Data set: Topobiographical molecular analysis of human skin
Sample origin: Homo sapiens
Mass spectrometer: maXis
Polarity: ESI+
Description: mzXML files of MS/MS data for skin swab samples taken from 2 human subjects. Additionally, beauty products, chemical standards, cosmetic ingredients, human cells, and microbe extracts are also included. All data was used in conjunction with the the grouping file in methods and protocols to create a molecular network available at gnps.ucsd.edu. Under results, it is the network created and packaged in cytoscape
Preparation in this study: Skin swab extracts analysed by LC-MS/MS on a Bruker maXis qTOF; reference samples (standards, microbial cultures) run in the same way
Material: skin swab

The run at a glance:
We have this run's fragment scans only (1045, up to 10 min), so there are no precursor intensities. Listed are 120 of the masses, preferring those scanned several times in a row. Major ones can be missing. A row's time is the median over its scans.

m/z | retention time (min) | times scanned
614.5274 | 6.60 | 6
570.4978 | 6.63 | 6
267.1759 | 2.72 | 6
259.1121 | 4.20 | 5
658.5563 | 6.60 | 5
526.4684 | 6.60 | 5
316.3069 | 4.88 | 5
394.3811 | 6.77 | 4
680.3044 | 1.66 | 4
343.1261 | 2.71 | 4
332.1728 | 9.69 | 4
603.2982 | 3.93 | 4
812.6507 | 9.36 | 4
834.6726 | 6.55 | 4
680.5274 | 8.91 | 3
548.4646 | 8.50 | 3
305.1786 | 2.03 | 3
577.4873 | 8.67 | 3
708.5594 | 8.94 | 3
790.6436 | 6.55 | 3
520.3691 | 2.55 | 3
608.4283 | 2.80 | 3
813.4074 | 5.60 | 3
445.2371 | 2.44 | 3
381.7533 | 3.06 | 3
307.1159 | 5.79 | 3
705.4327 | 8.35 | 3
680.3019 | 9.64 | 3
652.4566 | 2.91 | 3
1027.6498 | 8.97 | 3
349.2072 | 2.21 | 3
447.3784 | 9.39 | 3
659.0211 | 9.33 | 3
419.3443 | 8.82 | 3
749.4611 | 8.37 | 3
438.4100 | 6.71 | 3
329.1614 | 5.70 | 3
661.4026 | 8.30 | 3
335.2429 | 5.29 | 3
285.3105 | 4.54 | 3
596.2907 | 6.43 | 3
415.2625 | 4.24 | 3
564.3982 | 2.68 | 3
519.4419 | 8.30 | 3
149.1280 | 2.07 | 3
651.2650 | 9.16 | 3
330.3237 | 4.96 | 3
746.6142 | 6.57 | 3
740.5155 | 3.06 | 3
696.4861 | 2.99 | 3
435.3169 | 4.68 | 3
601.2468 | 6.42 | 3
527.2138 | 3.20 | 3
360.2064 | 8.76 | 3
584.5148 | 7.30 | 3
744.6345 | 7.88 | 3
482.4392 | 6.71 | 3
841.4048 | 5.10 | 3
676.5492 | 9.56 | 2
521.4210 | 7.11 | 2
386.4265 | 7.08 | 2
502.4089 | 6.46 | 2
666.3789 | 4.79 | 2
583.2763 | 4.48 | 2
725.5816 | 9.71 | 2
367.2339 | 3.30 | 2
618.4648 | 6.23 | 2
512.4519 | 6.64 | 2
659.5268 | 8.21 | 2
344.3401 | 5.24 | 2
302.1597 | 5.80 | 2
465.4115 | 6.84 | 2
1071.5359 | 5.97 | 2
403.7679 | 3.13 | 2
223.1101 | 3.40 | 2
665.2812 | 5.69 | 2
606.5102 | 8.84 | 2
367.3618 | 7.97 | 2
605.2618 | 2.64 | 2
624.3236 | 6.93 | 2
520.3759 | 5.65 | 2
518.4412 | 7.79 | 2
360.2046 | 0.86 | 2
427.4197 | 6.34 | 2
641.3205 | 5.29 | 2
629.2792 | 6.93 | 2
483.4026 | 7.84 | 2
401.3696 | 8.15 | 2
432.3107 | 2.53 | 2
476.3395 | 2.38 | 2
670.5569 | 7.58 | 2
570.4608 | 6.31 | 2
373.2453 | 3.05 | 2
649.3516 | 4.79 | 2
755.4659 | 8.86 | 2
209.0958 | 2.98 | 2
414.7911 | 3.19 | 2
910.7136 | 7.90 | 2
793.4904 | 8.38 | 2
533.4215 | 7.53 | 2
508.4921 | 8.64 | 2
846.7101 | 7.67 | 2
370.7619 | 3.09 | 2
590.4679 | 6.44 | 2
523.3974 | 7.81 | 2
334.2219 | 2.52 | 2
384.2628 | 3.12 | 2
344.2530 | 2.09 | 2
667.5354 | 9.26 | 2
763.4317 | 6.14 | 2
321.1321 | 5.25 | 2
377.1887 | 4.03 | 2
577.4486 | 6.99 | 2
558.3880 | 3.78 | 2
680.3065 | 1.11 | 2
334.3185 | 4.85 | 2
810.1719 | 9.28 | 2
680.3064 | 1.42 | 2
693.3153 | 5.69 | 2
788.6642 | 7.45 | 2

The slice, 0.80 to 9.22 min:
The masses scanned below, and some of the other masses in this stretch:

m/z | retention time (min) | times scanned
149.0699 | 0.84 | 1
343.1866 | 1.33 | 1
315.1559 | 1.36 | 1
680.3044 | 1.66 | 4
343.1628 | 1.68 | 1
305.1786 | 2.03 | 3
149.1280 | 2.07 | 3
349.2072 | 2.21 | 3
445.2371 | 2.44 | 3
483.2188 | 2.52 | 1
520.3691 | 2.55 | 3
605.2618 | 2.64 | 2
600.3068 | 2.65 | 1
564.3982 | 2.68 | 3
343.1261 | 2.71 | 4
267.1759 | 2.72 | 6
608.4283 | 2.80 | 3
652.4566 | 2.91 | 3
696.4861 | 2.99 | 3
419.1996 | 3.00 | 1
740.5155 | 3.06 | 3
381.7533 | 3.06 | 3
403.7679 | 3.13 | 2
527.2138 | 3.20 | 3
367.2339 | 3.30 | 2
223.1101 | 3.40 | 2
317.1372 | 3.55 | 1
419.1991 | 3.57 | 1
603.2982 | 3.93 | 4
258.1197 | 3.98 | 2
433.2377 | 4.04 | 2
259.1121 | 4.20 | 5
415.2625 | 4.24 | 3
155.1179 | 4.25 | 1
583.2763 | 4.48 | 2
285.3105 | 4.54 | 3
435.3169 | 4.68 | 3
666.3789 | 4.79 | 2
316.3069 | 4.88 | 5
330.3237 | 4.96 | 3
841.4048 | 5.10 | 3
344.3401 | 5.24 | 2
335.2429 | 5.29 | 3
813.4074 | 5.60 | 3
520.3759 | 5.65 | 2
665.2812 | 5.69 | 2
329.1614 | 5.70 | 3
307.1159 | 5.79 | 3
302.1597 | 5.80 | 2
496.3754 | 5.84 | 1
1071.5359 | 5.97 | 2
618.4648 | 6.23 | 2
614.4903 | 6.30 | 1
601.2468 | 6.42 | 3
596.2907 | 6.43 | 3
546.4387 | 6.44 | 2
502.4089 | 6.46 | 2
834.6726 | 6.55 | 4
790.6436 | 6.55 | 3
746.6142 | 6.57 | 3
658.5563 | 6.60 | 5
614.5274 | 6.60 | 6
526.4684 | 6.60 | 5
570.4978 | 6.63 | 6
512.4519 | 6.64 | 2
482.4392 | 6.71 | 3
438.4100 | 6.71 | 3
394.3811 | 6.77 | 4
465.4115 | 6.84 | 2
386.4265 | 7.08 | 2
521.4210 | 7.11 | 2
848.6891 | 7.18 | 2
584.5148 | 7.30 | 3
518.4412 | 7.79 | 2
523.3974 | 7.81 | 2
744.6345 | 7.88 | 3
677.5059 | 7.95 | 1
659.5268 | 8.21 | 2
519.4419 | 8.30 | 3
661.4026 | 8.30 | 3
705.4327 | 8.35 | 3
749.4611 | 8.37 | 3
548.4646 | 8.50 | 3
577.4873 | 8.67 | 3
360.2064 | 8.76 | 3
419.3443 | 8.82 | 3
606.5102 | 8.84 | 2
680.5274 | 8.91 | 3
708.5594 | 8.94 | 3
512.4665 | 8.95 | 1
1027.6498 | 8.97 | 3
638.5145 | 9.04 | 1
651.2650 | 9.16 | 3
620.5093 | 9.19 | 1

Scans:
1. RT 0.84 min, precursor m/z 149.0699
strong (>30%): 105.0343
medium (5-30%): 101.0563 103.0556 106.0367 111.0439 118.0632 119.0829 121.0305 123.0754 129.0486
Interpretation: Best ion formula, uncertain: C8H9N2O+. A better scan would help confirm this.

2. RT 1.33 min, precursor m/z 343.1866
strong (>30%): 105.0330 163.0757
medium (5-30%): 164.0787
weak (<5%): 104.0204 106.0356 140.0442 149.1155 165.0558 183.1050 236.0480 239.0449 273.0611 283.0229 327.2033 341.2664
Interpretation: Best ion formula, uncertain: C21H27O4+. A better scan would help confirm this.
Annotated peaks:
  105.0330 C7H5O+
  149.1155 C7H17O3+ (C14H10O lost)
  163.0757 C10H11O2+ (C11H16O2 lost)

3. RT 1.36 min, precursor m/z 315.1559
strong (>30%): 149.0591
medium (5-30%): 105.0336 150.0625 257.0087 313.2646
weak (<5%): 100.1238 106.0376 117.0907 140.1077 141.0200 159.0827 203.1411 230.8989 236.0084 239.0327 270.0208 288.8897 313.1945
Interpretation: Best ion formula, uncertain: C17H24NaO4+.
Candidates for C17H24O4 [M+Na]+, with the chance of each:
  2-octanoyloxyethyl benzoate, CCCCCCCC(=O)OCCOC(=O)c1ccccc1: 0.19
  2-(2-ethylhexanoyloxy)ethyl benzoate, CCCCC(CC)C(=O)OCCOC(=O)c1ccccc1: 0.05
  none of these: 0.76
Annotated peaks:
  105.0336 C7H5O+
  117.0907 C6H13O2+ (C11H11NaO2 lost)
  149.0591 C9H9O2+ (C8H15NaO2 lost)

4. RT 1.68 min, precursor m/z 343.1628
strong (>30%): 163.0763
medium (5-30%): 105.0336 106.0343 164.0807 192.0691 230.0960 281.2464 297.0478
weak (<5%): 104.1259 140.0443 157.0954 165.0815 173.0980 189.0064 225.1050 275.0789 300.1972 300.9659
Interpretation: Best ion formula, uncertain: C19H23N2O4+. A better scan would help confirm this.
Annotated peaks:
  105.0336 C7H5O+
  157.0954 C7H13N2O2+ (C12H10O2 lost)
  163.0763 C10H11O2+ (C9H12N2O2 lost)
  230.0960 C17H12N+

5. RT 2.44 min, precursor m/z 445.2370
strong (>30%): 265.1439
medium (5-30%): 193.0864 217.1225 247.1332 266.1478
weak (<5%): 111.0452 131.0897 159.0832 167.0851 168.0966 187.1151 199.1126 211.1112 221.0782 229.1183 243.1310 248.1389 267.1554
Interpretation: Best ion formula, uncertain: C22H37O9+.
Annotated peaks:
  193.0864 C11H13O3+
  217.1225 C14H17O2+
  265.1439 C15H21O4+ (C7H16O5 lost)
  267.1554 C15H23O4+ (C7H14O5 lost)

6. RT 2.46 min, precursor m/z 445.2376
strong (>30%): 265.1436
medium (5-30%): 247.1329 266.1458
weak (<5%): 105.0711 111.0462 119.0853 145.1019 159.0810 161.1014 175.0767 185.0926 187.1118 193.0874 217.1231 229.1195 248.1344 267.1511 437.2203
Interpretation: Best ion formula, uncertain: C22H37O9+. Class: Prenol lipids.
Annotated peaks:
  119.0853 C9H11+
  265.1436 C15H21O4+ (C7H16O5 lost)

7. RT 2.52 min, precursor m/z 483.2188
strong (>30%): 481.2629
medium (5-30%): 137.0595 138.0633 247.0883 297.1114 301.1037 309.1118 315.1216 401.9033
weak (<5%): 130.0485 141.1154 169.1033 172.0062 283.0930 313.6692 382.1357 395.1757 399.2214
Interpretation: Best ion formula, uncertain: C20H36N4NaO6S+. This ion alone may not settle the call. Much of the strong signal is not assigned to this ion.

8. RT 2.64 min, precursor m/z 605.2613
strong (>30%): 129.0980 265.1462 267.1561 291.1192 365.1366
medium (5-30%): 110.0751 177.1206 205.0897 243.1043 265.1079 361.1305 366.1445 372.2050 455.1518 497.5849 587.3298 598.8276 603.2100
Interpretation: Best ion formula, uncertain: C29H42NaO12+. This ion alone may not settle the call.
Annotated peaks:
  243.1043 C8H19O8+
  265.1079 C14H17O5+
  361.1305 C12H25O12+

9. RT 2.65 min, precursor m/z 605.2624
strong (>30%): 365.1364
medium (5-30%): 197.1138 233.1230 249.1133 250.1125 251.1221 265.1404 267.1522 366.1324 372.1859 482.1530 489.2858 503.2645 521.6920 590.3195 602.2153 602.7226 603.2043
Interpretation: Best ion formula, uncertain: C29H42NaO12+. This ion alone may not settle the call.
Annotated peaks:
  249.1133 C14H17O4+
  251.1221 C12H20NaO4+
  267.1522 C13H24NaO4+

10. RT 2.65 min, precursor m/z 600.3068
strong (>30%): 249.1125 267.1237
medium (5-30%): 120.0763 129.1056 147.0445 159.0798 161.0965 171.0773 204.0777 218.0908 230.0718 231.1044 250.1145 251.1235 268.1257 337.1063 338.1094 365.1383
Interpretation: Best ion formula, uncertain: C29H46NO12+. A better scan would help confirm this.
Annotated peaks:
  147.0445 C9H7O2+
  159.0798 C11H11O+
  161.0965 C11H13O+
  249.1125 C14H17O4+
  251.1235 C14H19O4+
  338.1094 C12H20NO10+
  365.1383 C15H25O10+

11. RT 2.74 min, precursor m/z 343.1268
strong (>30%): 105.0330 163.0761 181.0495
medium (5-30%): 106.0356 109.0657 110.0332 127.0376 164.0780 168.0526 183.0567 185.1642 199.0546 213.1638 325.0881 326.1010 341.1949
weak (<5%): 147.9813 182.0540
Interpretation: Best ion formula, uncertain: C13H24N2NaO5S+. This spectrum alone may not be enough to confirm it.
Annotated peaks:
  105.0330 C7H5O+
  109.0657 C7H9O+
  181.0495 C9H9O4+
  185.1642 C10H21N2O+ (C3H3NaO4S lost)
  326.1010 C13H21NNaO5S+ (NH3 lost)

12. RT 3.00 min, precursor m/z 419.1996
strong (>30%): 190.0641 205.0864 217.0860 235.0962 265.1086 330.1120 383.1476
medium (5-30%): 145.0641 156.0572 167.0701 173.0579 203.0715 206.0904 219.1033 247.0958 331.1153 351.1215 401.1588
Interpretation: Reads as metal adduct ion.

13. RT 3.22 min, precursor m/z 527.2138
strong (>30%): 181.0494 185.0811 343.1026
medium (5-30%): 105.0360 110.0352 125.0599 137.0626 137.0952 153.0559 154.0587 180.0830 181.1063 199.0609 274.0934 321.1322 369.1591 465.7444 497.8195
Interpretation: Best ion formula, uncertain: C25H35O12+. This ion alone may not settle the call.
Annotated peaks:
  125.0599 C7H9O2+
  137.0952 C9H13O+
  181.0494 C9H9O4+
  181.1063 C7H17O5+
  185.0811 C9H13O4+
  199.0609 C9H11O5+
  321.1322 C17H21O6+
  343.1026 C15H19O9+ (C10H16O3 lost)

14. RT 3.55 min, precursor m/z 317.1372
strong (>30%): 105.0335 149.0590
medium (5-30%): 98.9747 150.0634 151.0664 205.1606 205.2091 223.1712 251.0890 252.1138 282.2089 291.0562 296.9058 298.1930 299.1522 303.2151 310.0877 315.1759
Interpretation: Best ion formula, uncertain: C18H21O5+. May be an in-source fragment.
Annotated peaks:
  105.0335 C7H5O+
  149.0590 C9H9O2+ (C9H12O3 lost)
  251.0890 C13H15O5+ (C5H6 lost)

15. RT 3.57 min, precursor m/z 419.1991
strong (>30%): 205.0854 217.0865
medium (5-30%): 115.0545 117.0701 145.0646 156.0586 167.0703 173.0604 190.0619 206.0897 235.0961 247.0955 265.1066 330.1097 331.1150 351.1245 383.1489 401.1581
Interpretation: Reads as metal adduct ion.

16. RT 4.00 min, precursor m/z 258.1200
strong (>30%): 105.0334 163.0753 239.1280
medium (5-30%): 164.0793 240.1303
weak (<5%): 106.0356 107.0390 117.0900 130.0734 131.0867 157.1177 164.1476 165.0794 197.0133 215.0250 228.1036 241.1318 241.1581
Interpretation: Best ion formula, uncertain: C14H16N3O2+.
Annotated peaks:
  105.0334 C7H5O+ (C7H11N3O lost)
  163.0753 C10H11O2+ (C4H5N3 lost)

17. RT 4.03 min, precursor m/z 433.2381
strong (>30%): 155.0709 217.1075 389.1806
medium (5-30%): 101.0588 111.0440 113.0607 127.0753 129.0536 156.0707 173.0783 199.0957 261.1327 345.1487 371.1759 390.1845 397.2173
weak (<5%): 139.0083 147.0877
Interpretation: Best ion formula, uncertain: C21H37O9+.
Annotated peaks:
  101.0588 C5H9O2+
  111.0440 C6H7O2+
  113.0607 C6H9O2+
  127.0753 C7H11O2+
  129.0536 C6H9O3+
  155.0709 C8H11O3+
  173.0783 C8H13O4+
  199.0957 C10H15O4+
  217.1075 C10H17O5+
  261.1327 C12H21O6+ (C9H16O3 lost)
  345.1487 C16H25O8+ (C5H12O lost)
  389.1806 C18H29O9+ (C3H8 lost)
  397.2173 C21H33O7+ (2 H2O lost)

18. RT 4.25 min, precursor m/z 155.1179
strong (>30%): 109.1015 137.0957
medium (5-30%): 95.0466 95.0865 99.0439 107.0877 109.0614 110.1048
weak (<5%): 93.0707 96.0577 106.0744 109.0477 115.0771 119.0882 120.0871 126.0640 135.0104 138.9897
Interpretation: Likely formula C8H14N2O ([M+H]+, ion C8H15N2O+).

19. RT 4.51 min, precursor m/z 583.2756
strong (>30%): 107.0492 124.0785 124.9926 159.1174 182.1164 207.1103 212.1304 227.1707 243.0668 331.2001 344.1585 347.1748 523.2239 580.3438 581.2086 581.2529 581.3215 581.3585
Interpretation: Best ion formula, uncertain: C38H40NaO4+. This ion alone may not settle the call.

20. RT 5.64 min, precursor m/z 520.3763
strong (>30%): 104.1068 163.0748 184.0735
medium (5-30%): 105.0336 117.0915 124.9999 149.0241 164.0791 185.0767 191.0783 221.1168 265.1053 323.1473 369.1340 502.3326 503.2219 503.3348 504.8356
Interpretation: Best ion formula, uncertain: C27H55NO6P+.
Annotated peaks:
  104.1068 C5H14NO+
  105.0336 C7H5O+
  117.0915 C6H13O2+
  124.9999 C2H6O4P+
  149.0241 C8H5O3+
  163.0748 C10H11O2+
  221.1168 C13H17O3+

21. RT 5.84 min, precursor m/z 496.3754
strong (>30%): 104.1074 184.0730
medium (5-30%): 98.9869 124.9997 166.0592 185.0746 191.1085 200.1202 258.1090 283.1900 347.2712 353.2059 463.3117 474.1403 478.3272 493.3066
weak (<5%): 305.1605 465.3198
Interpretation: Likely formula C25H54NO6P ([M+H]+, ion C25H55NO6P+). Class: Glycerophospholipids.
Candidates for C25H54NO6P [M+H]+, with the chance of each:
  1-O-hexadecyl-2-C-methyl-3-phosphatidylcholine, CCCCCCCCCCCCCCCCOCC(C)(O)COP(=O)([O-])OCC[N+](C)(C)C: 0.14
  1-O-Hexadecyl-2-O-methyl-rac-glycero-3-phosphocholine, CCCCCCCCCCCCCCCCOCC(COP(=O)([O-])OCC[N+](C)(C)C)OC: 0.04
  none of these: 0.82
Annotated peaks:
  104.1074 C5H14NO+
  124.9997 C2H6O4P+
  347.2712 C19H40O3P+ (C6H15NO3 lost)
  353.2059 C16H34O6P+ (C9H21N lost)

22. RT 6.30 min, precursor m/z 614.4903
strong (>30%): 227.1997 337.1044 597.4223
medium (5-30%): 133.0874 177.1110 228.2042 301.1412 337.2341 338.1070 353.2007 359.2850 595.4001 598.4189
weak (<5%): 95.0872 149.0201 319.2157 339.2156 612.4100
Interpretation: Best ion formula, uncertain: C31H68NO10+.

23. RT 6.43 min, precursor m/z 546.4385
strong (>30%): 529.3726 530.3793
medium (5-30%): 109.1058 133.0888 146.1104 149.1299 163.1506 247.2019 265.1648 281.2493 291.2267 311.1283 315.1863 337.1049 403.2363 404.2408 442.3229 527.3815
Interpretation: Best ion formula, uncertain: C30H60NO7+. A better scan would help confirm this. Much of the strong signal is not assigned to this ion.

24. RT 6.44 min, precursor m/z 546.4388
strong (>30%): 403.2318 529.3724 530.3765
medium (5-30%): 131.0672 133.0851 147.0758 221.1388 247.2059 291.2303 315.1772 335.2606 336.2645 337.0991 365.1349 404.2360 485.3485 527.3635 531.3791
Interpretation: Best ion formula, uncertain: C30H60NO7+. A better scan would help confirm this. Much of the strong signal is not assigned to this ion.

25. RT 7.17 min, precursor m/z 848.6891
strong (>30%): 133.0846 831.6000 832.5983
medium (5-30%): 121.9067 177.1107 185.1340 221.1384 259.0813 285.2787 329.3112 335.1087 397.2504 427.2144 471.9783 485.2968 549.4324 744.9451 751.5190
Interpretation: Best ion formula, uncertain: C46H94N3O10+. This ion alone may not settle the call.
Annotated peaks:
  259.0813 C11H15O7+
  285.2787 C18H37O2+
  329.3112 C19H41N2O2+
  549.4324 C30H61O8+

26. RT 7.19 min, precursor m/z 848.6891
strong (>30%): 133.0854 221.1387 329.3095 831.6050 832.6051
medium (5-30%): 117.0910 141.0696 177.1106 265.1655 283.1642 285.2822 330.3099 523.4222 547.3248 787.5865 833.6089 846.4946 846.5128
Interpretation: Best ion formula, uncertain: C46H94N3O10+. This ion alone may not settle the call.

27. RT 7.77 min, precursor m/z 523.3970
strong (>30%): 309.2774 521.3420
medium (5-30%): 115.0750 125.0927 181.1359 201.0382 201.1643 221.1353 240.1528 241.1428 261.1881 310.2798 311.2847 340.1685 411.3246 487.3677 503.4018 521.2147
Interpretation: Best ion formula, uncertain: C29H56NaO6+. This ion alone may not settle the call.

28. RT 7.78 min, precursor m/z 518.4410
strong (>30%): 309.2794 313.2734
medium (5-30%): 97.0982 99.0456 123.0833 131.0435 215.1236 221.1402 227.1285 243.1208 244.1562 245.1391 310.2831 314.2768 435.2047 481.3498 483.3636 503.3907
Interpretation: Best ion formula, uncertain: C29H60NO6+. A better scan would help confirm this. Much of the strong signal is not assigned to this ion.

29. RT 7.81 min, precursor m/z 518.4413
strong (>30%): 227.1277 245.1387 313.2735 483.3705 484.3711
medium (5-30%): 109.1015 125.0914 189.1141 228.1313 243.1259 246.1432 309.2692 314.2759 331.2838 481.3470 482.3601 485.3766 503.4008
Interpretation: Best ion formula, uncertain: C29H60NO6+.
Annotated peaks:
  109.1015 C8H13+
  227.1277 C12H19O4+
  245.1387 C12H21O5+
  313.2735 C19H37O3+
  331.2838 C19H39O4+ (C10H21NO2 lost)

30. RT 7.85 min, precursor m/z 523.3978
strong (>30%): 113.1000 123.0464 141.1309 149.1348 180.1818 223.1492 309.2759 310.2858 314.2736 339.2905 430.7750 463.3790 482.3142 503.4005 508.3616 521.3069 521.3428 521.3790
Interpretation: Best ion formula, uncertain: C29H56NaO6+. This ion alone may not settle the call.

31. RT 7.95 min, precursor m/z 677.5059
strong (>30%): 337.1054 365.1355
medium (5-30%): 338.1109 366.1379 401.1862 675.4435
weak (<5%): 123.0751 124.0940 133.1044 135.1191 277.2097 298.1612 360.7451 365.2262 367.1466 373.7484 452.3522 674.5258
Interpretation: Best ion formula, uncertain: C37H70N2NaO7+. A better scan would help confirm this.

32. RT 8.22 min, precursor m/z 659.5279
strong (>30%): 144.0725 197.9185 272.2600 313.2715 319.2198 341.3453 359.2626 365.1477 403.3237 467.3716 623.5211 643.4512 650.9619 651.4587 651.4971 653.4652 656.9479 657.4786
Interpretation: Best ion formula, uncertain: C41H71O6+.

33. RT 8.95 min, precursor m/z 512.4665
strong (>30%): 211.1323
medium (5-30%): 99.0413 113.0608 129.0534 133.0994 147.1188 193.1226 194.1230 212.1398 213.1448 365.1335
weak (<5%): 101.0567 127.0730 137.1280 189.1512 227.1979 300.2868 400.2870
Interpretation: Best ion formula, uncertain: C31H62NO4+.
Annotated peaks:
  113.0608 C6H9O2+
  127.0730 C7H11O2+
  129.0534 C6H9O3+
  133.0994 C10H13+
  193.1226 C12H17O2+
  211.1323 C12H19O3+
  227.1979 C14H27O2+
  300.2868 C18H38NO2+

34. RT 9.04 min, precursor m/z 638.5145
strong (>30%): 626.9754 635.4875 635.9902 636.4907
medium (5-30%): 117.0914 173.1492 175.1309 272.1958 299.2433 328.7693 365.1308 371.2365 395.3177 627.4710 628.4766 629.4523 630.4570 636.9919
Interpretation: Best ion formula, uncertain: C34H72NO9+. A better scan would help confirm this. Much of the strong signal is not assigned to this ion.

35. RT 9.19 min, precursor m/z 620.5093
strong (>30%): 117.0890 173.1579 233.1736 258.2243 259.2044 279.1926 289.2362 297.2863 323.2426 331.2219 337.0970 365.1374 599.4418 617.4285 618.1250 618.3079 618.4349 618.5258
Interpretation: Best ion formula, uncertain: C34H70NO8+. This ion alone may not settle the call.

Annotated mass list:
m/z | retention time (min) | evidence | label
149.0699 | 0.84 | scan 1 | tentatively C8H9N2O+
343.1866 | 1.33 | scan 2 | tentatively C21H27O4+
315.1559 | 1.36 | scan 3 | tentatively C17H24NaO4+
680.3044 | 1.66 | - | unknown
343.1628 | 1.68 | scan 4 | tentatively C19H23N2O4+
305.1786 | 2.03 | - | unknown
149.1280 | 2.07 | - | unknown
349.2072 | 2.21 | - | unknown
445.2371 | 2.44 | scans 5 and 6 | tentatively C22H37O9+
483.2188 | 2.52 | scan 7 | tentatively C20H36N4NaO6S+ (the spectrum may be mixed)
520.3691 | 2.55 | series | likely an ethoxylated polymer, in a series 44.026 Da apart in neutral mass
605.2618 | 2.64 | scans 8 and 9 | tentatively C29H42NaO12+
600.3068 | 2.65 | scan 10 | tentatively C29H46NO12+
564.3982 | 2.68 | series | likely an ethoxylated polymer, in a series 44.026 Da apart in neutral mass
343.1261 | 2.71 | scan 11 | tentatively C13H24N2NaO5S+
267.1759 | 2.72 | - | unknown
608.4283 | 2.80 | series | likely an ethoxylated polymer, in a series 44.026 Da apart in neutral mass
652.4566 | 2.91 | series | likely an ethoxylated polymer, in a series 44.026 Da apart in neutral mass
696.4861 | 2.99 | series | likely an ethoxylated polymer, in a series 44.026 Da apart in neutral mass
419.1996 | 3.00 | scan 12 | probably a metal adduct ion
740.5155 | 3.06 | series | likely an ethoxylated polymer, in a series 44.026 Da apart in neutral mass
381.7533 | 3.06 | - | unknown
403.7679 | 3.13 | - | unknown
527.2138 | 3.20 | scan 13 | tentatively C25H35O12+
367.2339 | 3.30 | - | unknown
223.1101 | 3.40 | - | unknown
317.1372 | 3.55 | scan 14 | tentatively C18H21O5+
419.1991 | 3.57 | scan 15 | probably a metal adduct ion
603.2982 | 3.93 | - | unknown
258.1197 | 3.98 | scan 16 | tentatively C14H16N3O2+
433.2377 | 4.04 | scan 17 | tentatively C21H37O9+
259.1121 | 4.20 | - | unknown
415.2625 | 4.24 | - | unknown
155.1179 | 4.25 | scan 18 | probably C8H14N2O [M+H]+
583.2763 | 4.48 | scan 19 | tentatively C38H40NaO4+
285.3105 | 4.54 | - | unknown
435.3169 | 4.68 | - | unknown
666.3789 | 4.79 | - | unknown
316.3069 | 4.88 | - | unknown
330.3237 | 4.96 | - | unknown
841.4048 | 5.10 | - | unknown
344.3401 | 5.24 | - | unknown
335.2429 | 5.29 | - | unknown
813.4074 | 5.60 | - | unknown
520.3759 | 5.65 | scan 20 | tentatively C27H55NO6P+
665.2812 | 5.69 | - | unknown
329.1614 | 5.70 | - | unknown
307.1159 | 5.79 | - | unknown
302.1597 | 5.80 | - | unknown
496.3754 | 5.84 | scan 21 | probably C25H54NO6P [M+H]+
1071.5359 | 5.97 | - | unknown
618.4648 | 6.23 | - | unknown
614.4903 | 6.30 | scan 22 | tentatively C31H68NO10+
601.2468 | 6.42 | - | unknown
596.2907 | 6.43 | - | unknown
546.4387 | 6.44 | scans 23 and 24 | tentatively C30H60NO7+ (the spectrum may be mixed), in a PEG-type series, so probably a contaminant
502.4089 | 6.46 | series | likely an ethoxylated polymer, in a series 44.026 Da apart in neutral mass
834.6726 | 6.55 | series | likely an ethoxylated polymer, in a series 44.026 Da apart in neutral mass
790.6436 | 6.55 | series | likely an ethoxylated polymer, in a series 44.026 Da apart in neutral mass
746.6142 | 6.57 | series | likely an ethoxylated polymer, in a series 44.026 Da apart in neutral mass
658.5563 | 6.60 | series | likely an ethoxylated polymer, in a series 44.026 Da apart in neutral mass
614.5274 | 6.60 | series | likely an ethoxylated polymer, in a series 44.026 Da apart in neutral mass
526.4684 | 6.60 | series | likely an ethoxylated polymer, in a series 44.026 Da apart in neutral mass
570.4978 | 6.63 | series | likely an ethoxylated polymer, in a series 44.026 Da apart in neutral mass
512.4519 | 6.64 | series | likely an ethoxylated polymer, in a series 44.026 Da apart in neutral mass
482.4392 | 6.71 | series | likely an ethoxylated polymer, in a series 44.026 Da apart in neutral mass
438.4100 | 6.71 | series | likely an ethoxylated polymer, in a series 44.026 Da apart in neutral mass
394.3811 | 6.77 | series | likely an ethoxylated polymer, in a series 44.026 Da apart in neutral mass
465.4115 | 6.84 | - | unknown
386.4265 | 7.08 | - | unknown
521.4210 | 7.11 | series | likely an ethoxylated polymer, in a series 44.026 Da apart in neutral mass
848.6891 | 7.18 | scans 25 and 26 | tentatively C46H94N3O10+
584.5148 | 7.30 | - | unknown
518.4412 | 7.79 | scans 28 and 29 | tentatively C29H60NO6+ (the spectrum may be mixed)
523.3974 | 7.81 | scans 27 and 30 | tentatively C29H56NaO6+
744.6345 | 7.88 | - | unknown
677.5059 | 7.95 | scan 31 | tentatively C37H70N2NaO7+
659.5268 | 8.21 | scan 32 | tentatively C41H71O6+, in a PEG-type series, so probably a contaminant
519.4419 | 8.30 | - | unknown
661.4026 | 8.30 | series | likely an ethoxylated polymer, in a series 44.026 Da apart in neutral mass
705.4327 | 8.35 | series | likely an ethoxylated polymer, in a series 44.026 Da apart in neutral mass
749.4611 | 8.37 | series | likely an ethoxylated polymer, in a series 44.026 Da apart in neutral mass
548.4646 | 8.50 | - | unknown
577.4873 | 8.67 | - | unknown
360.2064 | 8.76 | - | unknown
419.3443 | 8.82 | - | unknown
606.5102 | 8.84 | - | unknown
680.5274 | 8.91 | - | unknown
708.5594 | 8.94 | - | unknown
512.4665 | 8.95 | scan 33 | tentatively C31H62NO4+
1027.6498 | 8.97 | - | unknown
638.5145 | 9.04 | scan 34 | tentatively C34H72NO9+ (the spectrum may be mixed)
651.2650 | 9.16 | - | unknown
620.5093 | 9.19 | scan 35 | tentatively C34H70NO8+